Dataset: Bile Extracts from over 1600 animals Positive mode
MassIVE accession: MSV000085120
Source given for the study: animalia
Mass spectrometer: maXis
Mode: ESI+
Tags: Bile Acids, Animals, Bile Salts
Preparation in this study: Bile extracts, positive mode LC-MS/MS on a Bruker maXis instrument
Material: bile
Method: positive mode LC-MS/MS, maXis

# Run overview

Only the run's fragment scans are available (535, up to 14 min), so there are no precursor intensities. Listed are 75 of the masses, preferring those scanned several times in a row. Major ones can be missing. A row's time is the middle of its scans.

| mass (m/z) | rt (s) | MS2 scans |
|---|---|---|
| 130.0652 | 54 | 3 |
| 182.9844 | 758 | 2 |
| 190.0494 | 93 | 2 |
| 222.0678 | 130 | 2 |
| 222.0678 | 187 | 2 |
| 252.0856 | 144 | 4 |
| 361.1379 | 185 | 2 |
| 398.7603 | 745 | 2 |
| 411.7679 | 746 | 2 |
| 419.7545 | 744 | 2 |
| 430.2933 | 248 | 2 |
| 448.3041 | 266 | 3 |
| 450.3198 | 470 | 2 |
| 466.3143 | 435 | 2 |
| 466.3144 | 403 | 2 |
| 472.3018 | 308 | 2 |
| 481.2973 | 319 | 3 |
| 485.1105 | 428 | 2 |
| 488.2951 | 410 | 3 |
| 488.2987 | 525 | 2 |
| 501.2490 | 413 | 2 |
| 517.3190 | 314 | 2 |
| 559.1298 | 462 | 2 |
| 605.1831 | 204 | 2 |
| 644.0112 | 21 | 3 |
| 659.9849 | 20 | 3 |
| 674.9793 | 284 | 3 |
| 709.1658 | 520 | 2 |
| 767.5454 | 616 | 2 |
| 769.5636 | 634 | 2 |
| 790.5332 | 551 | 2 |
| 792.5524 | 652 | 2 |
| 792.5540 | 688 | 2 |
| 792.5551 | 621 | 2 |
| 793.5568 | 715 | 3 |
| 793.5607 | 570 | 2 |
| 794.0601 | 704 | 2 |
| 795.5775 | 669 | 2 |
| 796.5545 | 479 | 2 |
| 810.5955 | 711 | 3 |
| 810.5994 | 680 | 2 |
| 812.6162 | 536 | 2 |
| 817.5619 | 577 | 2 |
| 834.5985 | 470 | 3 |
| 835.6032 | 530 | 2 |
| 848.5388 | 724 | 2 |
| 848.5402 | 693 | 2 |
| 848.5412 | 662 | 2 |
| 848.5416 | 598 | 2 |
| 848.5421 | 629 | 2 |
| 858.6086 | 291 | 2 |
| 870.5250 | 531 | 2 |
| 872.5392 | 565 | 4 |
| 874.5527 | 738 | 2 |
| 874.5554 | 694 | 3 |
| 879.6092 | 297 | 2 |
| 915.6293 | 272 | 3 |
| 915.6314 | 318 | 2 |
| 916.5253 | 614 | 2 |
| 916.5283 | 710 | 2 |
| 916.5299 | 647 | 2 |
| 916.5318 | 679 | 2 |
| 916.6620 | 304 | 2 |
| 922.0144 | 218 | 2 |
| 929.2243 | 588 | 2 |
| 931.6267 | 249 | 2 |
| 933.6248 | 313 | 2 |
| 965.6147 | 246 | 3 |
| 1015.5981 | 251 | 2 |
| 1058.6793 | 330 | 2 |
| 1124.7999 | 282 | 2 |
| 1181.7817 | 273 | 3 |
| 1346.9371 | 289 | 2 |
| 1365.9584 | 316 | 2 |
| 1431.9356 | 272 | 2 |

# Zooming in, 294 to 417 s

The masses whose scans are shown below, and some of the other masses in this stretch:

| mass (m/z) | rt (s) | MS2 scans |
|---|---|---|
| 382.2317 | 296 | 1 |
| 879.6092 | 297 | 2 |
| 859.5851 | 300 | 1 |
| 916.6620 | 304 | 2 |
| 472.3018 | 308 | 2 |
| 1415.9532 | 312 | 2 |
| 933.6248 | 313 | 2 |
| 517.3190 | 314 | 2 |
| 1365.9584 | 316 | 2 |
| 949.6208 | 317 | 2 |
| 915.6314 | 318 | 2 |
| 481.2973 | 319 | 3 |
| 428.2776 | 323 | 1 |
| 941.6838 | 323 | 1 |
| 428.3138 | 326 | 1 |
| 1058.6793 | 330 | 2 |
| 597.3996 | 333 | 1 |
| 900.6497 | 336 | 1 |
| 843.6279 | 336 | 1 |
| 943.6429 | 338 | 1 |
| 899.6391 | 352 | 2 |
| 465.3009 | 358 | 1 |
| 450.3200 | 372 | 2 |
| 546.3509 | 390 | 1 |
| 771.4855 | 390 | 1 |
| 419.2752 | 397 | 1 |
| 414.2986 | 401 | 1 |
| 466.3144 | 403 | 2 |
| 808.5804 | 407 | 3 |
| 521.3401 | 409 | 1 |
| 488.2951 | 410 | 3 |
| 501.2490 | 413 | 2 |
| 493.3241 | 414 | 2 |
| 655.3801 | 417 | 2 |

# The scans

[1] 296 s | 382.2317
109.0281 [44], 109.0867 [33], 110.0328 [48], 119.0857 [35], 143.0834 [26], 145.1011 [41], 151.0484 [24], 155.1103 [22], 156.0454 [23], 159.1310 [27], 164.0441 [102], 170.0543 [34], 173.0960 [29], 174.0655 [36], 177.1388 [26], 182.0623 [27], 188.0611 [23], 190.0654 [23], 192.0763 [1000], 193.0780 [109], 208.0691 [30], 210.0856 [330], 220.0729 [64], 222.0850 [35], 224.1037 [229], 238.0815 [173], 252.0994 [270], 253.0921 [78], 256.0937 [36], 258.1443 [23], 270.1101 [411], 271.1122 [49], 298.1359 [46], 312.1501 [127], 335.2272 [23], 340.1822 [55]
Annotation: Tentative formulas, best first: C19H32N3O5+ 0.13.

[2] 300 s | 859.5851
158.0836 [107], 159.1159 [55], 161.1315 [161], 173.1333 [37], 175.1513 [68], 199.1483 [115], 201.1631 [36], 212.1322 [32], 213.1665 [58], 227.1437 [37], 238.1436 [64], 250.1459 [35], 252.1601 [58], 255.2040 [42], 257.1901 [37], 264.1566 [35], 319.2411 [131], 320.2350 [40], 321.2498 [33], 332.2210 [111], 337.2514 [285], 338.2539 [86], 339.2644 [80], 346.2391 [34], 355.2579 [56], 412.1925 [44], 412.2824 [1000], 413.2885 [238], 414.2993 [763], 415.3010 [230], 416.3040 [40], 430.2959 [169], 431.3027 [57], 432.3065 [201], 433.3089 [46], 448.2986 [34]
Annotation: By mass alone: 161.1315 C12H17+, 159.1159 C12H15+.

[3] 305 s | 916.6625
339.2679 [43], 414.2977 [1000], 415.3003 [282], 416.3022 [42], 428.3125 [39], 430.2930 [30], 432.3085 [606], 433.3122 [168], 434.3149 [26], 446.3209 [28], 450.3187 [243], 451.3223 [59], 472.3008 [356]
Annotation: Ion formula probably C52H90N3O10+. This ion alone may not settle the call. Estimated probability 0.84.
Assigned peaks:
  339.2679 C24H35O+

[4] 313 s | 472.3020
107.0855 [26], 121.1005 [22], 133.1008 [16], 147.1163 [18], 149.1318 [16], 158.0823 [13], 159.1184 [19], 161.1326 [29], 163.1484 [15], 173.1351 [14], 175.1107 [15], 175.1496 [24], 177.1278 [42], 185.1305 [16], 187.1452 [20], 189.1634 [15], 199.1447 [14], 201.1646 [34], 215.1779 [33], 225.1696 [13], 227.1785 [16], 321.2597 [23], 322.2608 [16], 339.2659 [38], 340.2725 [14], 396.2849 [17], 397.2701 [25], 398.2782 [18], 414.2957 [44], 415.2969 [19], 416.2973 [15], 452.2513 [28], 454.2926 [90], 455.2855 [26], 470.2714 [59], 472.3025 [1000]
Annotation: Ion formula probably C28H42NO5+. Estimated probability 0.66. Likely class: Steroids and steroid derivatives.
Assigned peaks:
  472.3025 C28H42NO5+ (precursor)
  454.2926 C28H40NO4+ (H2O lost)
  398.2782 C26H38O3+•
  397.2701 C26H37O3+ (C2H5NO2 lost)
  339.2659 C24H35O+ (C4H7NO4 lost)
  227.1785 C17H23+
  215.1779 C16H23+
  201.1646 C15H21+
  189.1634 C14H21+
  177.1278 C12H17O+
  175.1107 C12H15O+
  163.1484 C12H19+
  161.1326 C12H17+
  149.1318 C11H17+
  147.1163 C11H15+
  133.1008 C10H13+
  121.1005 C9H13+
  107.0855 C8H11+

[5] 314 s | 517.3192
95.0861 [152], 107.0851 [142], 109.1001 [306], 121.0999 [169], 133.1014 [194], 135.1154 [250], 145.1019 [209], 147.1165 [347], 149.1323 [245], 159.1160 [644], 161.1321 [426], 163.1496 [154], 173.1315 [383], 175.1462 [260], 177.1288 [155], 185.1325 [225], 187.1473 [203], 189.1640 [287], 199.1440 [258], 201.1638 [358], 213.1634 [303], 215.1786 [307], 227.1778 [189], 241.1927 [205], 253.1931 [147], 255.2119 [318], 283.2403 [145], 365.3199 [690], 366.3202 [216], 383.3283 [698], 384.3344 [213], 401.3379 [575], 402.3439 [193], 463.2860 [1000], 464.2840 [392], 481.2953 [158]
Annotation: C27H49O7S+; most likely C27H48O7S as [M+H]+. No structure assigned. Estimated probability 0.85.
Assigned peaks:
  481.2953 C27H45O5S+ (2 H2O lost)
  463.2860 C27H43O4S+ (3 H2O lost)
  283.2403 C21H31+
  253.1931 C19H25+
  227.1778 C17H23+
  215.1786 C16H23+
  213.1634 C16H21+
  201.1638 C15H21+
  189.1640 C14H21+
  187.1473 C14H19+
  185.1325 C14H17+
  173.1315 C13H17+
  161.1321 C12H17+
  159.1160 C12H15+
  149.1323 C11H17+
  147.1165 C11H15+
  145.1019 C11H13+
  133.1014 C10H13+
  121.0999 C9H13+
  109.1001 C8H13+
  107.0851 C8H11+
  95.0861 C7H11+
Chance of each structure for C27H48O7S [M+H]+:
  13% CC(CCCC(C)C1CCC2C3C(O)CC4CC(O)CCC4(C)C3CC(O)C12C)COS(=O)(=O)O (in silico)
  87% not listed

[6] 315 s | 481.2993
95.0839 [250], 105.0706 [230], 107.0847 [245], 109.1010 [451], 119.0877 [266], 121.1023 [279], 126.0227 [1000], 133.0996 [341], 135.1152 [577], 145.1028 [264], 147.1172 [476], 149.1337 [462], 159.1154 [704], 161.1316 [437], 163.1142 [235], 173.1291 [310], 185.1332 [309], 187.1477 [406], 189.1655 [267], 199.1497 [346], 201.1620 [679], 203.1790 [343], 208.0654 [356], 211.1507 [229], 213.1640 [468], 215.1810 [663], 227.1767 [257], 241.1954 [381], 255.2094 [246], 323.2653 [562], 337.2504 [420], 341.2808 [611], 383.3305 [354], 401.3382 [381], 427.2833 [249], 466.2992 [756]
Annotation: Ion formula probably C27H45O5S+. A better scan would help confirm this. Estimated probability 0.59.
Assigned peaks:
  427.2833 C27H39O4+
  401.3382 C27H45O2+ (SO3 lost)
  383.3305 C27H43O+ (H2O4S lost)
  341.2808 C24H37O+ (C3H8O4S lost)
  337.2504 C24H33O+
  255.2094 C19H27+
  241.1954 C18H25+
  215.1810 C13H27S+
  213.1640 C16H21+
  211.1507 C13H23S+
  203.1790 C15H23+
  201.1620 C15H21+
  199.1497 C12H23S+
  189.1655 C11H25S+
  187.1477 C14H19+
  185.1332 C14H17+
  163.1142 C8H19OS+
  161.1316 C12H17+
  159.1154 C12H15+
  147.1172 C11H15+
  119.0877 C6H15S+
  109.1010 C8H13+
  107.0847 C8H11+
  105.0706 C8H9+

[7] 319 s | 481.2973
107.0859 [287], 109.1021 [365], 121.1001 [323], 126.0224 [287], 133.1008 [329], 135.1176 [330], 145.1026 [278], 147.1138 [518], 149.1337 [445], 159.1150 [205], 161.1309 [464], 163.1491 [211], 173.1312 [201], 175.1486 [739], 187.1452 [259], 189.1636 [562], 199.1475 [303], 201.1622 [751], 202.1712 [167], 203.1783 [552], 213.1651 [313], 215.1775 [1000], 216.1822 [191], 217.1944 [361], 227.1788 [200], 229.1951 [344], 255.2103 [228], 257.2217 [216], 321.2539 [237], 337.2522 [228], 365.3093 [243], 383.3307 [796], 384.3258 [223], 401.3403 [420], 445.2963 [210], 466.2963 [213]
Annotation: Ion formula probably C27H45O5S+. Estimated probability 0.67.
Assigned peaks:
  401.3403 C27H45O2+ (SO3 lost)
  383.3307 C27H43O+ (H2O4S lost)
  337.2522 C24H33O+
  255.2103 C19H27+
  229.1951 C17H25+
  227.1788 C17H23+
  217.1944 C16H25+
  215.1775 C16H23+
  203.1783 C15H23+
  202.1712 C15H22+•
  201.1622 C15H21+
  199.1475 C15H19+
  189.1636 C14H21+
  175.1486 C13H19+
  173.1312 C13H17+
  135.1176 C10H15+
  133.1008 C10H13+
  121.1001 C9H13+
  107.0859 C8H11+

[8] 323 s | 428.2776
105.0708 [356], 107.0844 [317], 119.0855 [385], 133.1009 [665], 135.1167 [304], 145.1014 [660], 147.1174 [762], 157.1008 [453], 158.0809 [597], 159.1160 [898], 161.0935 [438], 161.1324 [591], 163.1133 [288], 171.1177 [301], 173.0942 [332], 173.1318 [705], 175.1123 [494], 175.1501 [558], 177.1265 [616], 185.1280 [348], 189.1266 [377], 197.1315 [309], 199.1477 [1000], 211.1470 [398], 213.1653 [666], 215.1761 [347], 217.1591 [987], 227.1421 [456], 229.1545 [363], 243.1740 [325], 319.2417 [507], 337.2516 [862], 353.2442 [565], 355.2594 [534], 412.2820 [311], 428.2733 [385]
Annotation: Level 3: related to the [M+H-2H2O]+ ion of glycohyocholic acid, CC(CCC(=O)NCC(=O)O)C1CCC2C3C(O)C(O)C4CC(O)CCC4(C)C3CCC12C, with -H2 (-2.0157 Da). 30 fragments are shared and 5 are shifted. Ion formula C26H38NO4+. The formula is firmer than the structure.
Assigned peaks:
  353.2442 C24H33O2+ (C2H5NO2 lost)
  337.2516 C24H33O+ (C2H5NO3 lost)
  319.2417 C24H31+ (C2H7NO4 lost)
  227.1421 C16H19O+
  211.1470 C16H19+
  199.1477 C15H19+
  197.1315 C15H17+
  189.1266 C13H17O+
  177.1265 C12H17O+
  175.1123 C12H15O+
  173.1318 C13H17+
  161.1324 C12H17+
  159.1160 C12H15+
  158.0809 C7H12NO3+
  157.1008 C12H13+
  147.1174 C11H15+
  145.1014 C11H13+
  135.1167 C10H15+
  133.1009 C10H13+
  119.0855 C9H11+
  107.0844 C8H11+

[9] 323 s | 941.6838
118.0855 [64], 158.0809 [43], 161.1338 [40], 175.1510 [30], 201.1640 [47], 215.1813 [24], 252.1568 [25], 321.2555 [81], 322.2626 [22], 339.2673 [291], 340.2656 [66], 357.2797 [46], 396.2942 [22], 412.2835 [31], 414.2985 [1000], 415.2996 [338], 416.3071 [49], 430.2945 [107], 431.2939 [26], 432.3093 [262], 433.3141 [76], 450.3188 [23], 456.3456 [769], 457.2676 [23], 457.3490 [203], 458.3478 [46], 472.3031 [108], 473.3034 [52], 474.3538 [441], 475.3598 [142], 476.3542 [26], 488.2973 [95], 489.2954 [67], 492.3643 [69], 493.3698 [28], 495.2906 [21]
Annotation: Ion formula probably C60H93O8+. Estimated probability 0.54.
Assigned peaks:
  489.2954 C32H41O4+
  473.3034 C32H41O3+
  472.3031 C25H44O8+•
  357.2797 C24H37O2+
  339.2673 C24H35O+
  321.2555 C24H33+
  201.1640 C15H21+

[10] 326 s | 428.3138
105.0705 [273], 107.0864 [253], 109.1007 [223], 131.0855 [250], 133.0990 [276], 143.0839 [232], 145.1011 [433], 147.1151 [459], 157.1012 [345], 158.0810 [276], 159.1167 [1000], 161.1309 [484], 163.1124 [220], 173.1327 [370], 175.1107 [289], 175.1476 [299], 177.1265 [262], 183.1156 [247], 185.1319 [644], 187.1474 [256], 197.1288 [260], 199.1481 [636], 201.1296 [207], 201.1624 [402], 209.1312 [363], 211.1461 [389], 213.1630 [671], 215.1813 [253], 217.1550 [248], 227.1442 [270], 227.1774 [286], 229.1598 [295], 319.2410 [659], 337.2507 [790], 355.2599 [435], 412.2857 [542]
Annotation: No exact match. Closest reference: glycohyocholic acid, CC(CCC(=O)NCC(=O)O)C1CCC2C3C(O)C(O)C4CC(O)CCC4(C)C3CCC12C ([M+H-2H2O]+ 430.2952), shifted by -1.9793 (+CH2 -O). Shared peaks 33, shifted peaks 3. That gives C27H42NO3+. The link is tentative.
Assigned peaks:
  412.2857 C26H38NO3+ (CH4 lost)
  355.2599 C24H35O2+ (C3H7NO lost)
  337.2507 C24H33O+ (C3H9NO2 lost)
  319.2410 C24H31+
  227.1774 C17H23+
  213.1630 C16H21+
  209.1312 C16H17+
  201.1624 C15H21+
  199.1481 C15H19+
  187.1474 C14H19+
  185.1319 C14H17+
  177.1265 C12H17O+
  175.1476 C13H19+
  175.1107 C12H15O+
  173.1327 C13H17+
  163.1124 C11H15O+
  159.1167 C12H15+
  158.0810 C7H12NO3+
  157.1012 C12H13+
  145.1011 C11H13+
  131.0855 C10H11+
  109.1007 C8H13+
  105.0705 C8H9+

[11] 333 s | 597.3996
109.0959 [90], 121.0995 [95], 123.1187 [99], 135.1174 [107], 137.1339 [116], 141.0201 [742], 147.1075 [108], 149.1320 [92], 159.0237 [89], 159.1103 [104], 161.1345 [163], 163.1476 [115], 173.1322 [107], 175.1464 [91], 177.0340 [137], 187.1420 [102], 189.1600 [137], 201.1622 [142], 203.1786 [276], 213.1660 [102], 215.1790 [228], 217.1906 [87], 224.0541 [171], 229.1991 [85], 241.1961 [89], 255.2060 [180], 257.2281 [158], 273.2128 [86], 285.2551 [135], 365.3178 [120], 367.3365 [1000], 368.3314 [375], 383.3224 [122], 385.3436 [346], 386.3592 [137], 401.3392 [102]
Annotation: By mass alone: 173.1322 C13H17+, 163.1476 C12H19+, 149.1320 C11H17+, 135.1174 C10H15+.

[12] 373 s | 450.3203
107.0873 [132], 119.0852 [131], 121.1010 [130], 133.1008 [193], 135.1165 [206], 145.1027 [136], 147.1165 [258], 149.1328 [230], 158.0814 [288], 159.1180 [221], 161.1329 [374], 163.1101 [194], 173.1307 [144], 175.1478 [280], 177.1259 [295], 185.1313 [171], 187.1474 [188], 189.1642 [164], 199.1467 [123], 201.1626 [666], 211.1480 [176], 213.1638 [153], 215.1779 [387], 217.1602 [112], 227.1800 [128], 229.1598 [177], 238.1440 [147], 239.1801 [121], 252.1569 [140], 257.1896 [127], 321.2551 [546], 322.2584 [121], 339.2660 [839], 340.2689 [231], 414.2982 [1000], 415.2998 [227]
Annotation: Likely Glycoursodeoxycholic acid, CC(CCC(=O)NCC(=O)O)C1CCC2C3C(O)CC4CC(O)CCC4(C)C3CCC12C (C26H43NO5, [M+H]+). Estimated probability 0.84.
Assigned peaks:
  414.2982 C26H40NO3+ (2 H2O lost)
  339.2660 C24H35O+
  321.2551 C24H33+
  257.1896 C18H25O+ (C8H19NO4 lost)
  239.1801 C18H23+
  238.1440 C13H20NO3+
  227.1800 C17H23+
  215.1779 C16H23+
  213.1638 C16H21+
  211.1480 C16H19+
  201.1626 C15H21+
  199.1467 C15H19+
  189.1642 C14H21+
  187.1474 C14H19+
  185.1313 C14H17+
  177.1259 C12H17O+
  175.1478 C13H19+
  161.1329 C12H17+
  158.0814 C7H12NO3+ (piece *C(C)CCC(=O)NCC(=O)O)
  149.1328 C11H17+
  147.1165 C11H15+
  135.1165 C10H15+
  133.1008 C10H13+
  121.1010 C9H13+
  119.0852 C9H11+
Chance of each structure for C26H43NO5 [M+H]+:
  84% Glycoursodeoxycholic acid, CC(CCC(=O)NCC(=O)O)C1CCC2C3C(O)CC4CC(O)CCC4(C)C3CCC12C
  3% glycodeoxycholic acid, CC(CCC(=O)NCC(=O)O)C1CCC2C3CCC4CC(O)CCC4(C)C3CC(O)C12C
  13% not listed

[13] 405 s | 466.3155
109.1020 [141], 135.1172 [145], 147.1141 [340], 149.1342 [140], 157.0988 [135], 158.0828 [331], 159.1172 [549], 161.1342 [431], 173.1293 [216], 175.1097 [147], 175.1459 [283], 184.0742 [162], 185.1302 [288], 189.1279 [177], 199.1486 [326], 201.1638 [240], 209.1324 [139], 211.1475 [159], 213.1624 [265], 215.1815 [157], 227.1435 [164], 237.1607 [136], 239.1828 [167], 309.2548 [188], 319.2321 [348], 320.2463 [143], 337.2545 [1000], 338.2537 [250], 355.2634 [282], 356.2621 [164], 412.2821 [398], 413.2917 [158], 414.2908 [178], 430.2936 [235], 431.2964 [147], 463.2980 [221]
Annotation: Ion formula probably C26H44NO6+. A better scan would help confirm this.

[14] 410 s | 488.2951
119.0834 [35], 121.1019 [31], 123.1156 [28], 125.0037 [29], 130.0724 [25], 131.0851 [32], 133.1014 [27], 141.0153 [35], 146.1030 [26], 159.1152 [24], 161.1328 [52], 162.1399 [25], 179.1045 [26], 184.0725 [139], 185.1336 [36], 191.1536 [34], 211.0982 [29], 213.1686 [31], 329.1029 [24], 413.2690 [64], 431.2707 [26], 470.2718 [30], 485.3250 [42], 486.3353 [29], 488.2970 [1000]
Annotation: By mass alone: 161.1328 C12H17+, 133.1014 C10H13+, 131.0851 C10H11+, 121.1019 C9H13+.

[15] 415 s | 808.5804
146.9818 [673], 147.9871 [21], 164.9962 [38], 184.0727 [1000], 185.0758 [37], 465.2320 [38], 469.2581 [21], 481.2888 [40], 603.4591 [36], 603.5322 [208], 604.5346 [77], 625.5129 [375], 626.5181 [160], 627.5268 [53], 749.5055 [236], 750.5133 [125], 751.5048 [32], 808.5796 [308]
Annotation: Likely the lipid PC 38:5 (C46H82NO8P, [M+H]+). A better scan would help confirm this. Estimated probability 0.70.
Assigned peaks:
  808.5796 C46H83NO8P+ (precursor)
  750.5133 C43H75O8P+•
  749.5055 C43H74O8P+ (C3H9N lost)
  603.5322 C39H71O4+

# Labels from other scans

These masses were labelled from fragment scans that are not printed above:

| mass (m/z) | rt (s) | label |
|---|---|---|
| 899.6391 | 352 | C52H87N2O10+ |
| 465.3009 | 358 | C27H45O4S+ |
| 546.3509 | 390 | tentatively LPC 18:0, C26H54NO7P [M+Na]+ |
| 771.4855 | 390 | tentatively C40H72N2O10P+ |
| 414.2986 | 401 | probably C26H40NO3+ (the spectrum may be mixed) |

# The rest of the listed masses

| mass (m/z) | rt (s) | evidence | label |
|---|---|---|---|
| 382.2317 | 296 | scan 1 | unlabelled |
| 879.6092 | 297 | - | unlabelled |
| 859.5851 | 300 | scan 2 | unlabelled |
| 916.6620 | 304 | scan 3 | tentatively C52H90N3O10+ |
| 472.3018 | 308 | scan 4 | tentatively C28H42NO5+ |
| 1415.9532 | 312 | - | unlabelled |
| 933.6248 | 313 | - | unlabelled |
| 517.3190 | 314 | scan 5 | probably C27H48O7S [M+H]+ |
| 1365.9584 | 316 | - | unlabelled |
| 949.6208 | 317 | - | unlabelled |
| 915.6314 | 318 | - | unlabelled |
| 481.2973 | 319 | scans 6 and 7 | tentatively C27H45O5S+ |
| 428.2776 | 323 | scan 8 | C26H38NO4+ |
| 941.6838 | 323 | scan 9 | tentatively C60H93O8+ |
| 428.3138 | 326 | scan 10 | C27H42NO3+ |
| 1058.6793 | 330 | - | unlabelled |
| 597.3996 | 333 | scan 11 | unlabelled |
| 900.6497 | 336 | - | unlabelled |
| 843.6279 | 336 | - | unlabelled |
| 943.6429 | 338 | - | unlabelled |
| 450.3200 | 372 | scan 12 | likely Glycoursodeoxycholic acid, C26H43NO5 [M+H]+ |
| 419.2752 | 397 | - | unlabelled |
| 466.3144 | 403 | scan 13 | tentatively C26H44NO6+ |
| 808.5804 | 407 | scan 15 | likely PC 38:5, C46H82NO8P [M+H]+ |
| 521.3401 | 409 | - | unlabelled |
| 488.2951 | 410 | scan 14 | unlabelled |
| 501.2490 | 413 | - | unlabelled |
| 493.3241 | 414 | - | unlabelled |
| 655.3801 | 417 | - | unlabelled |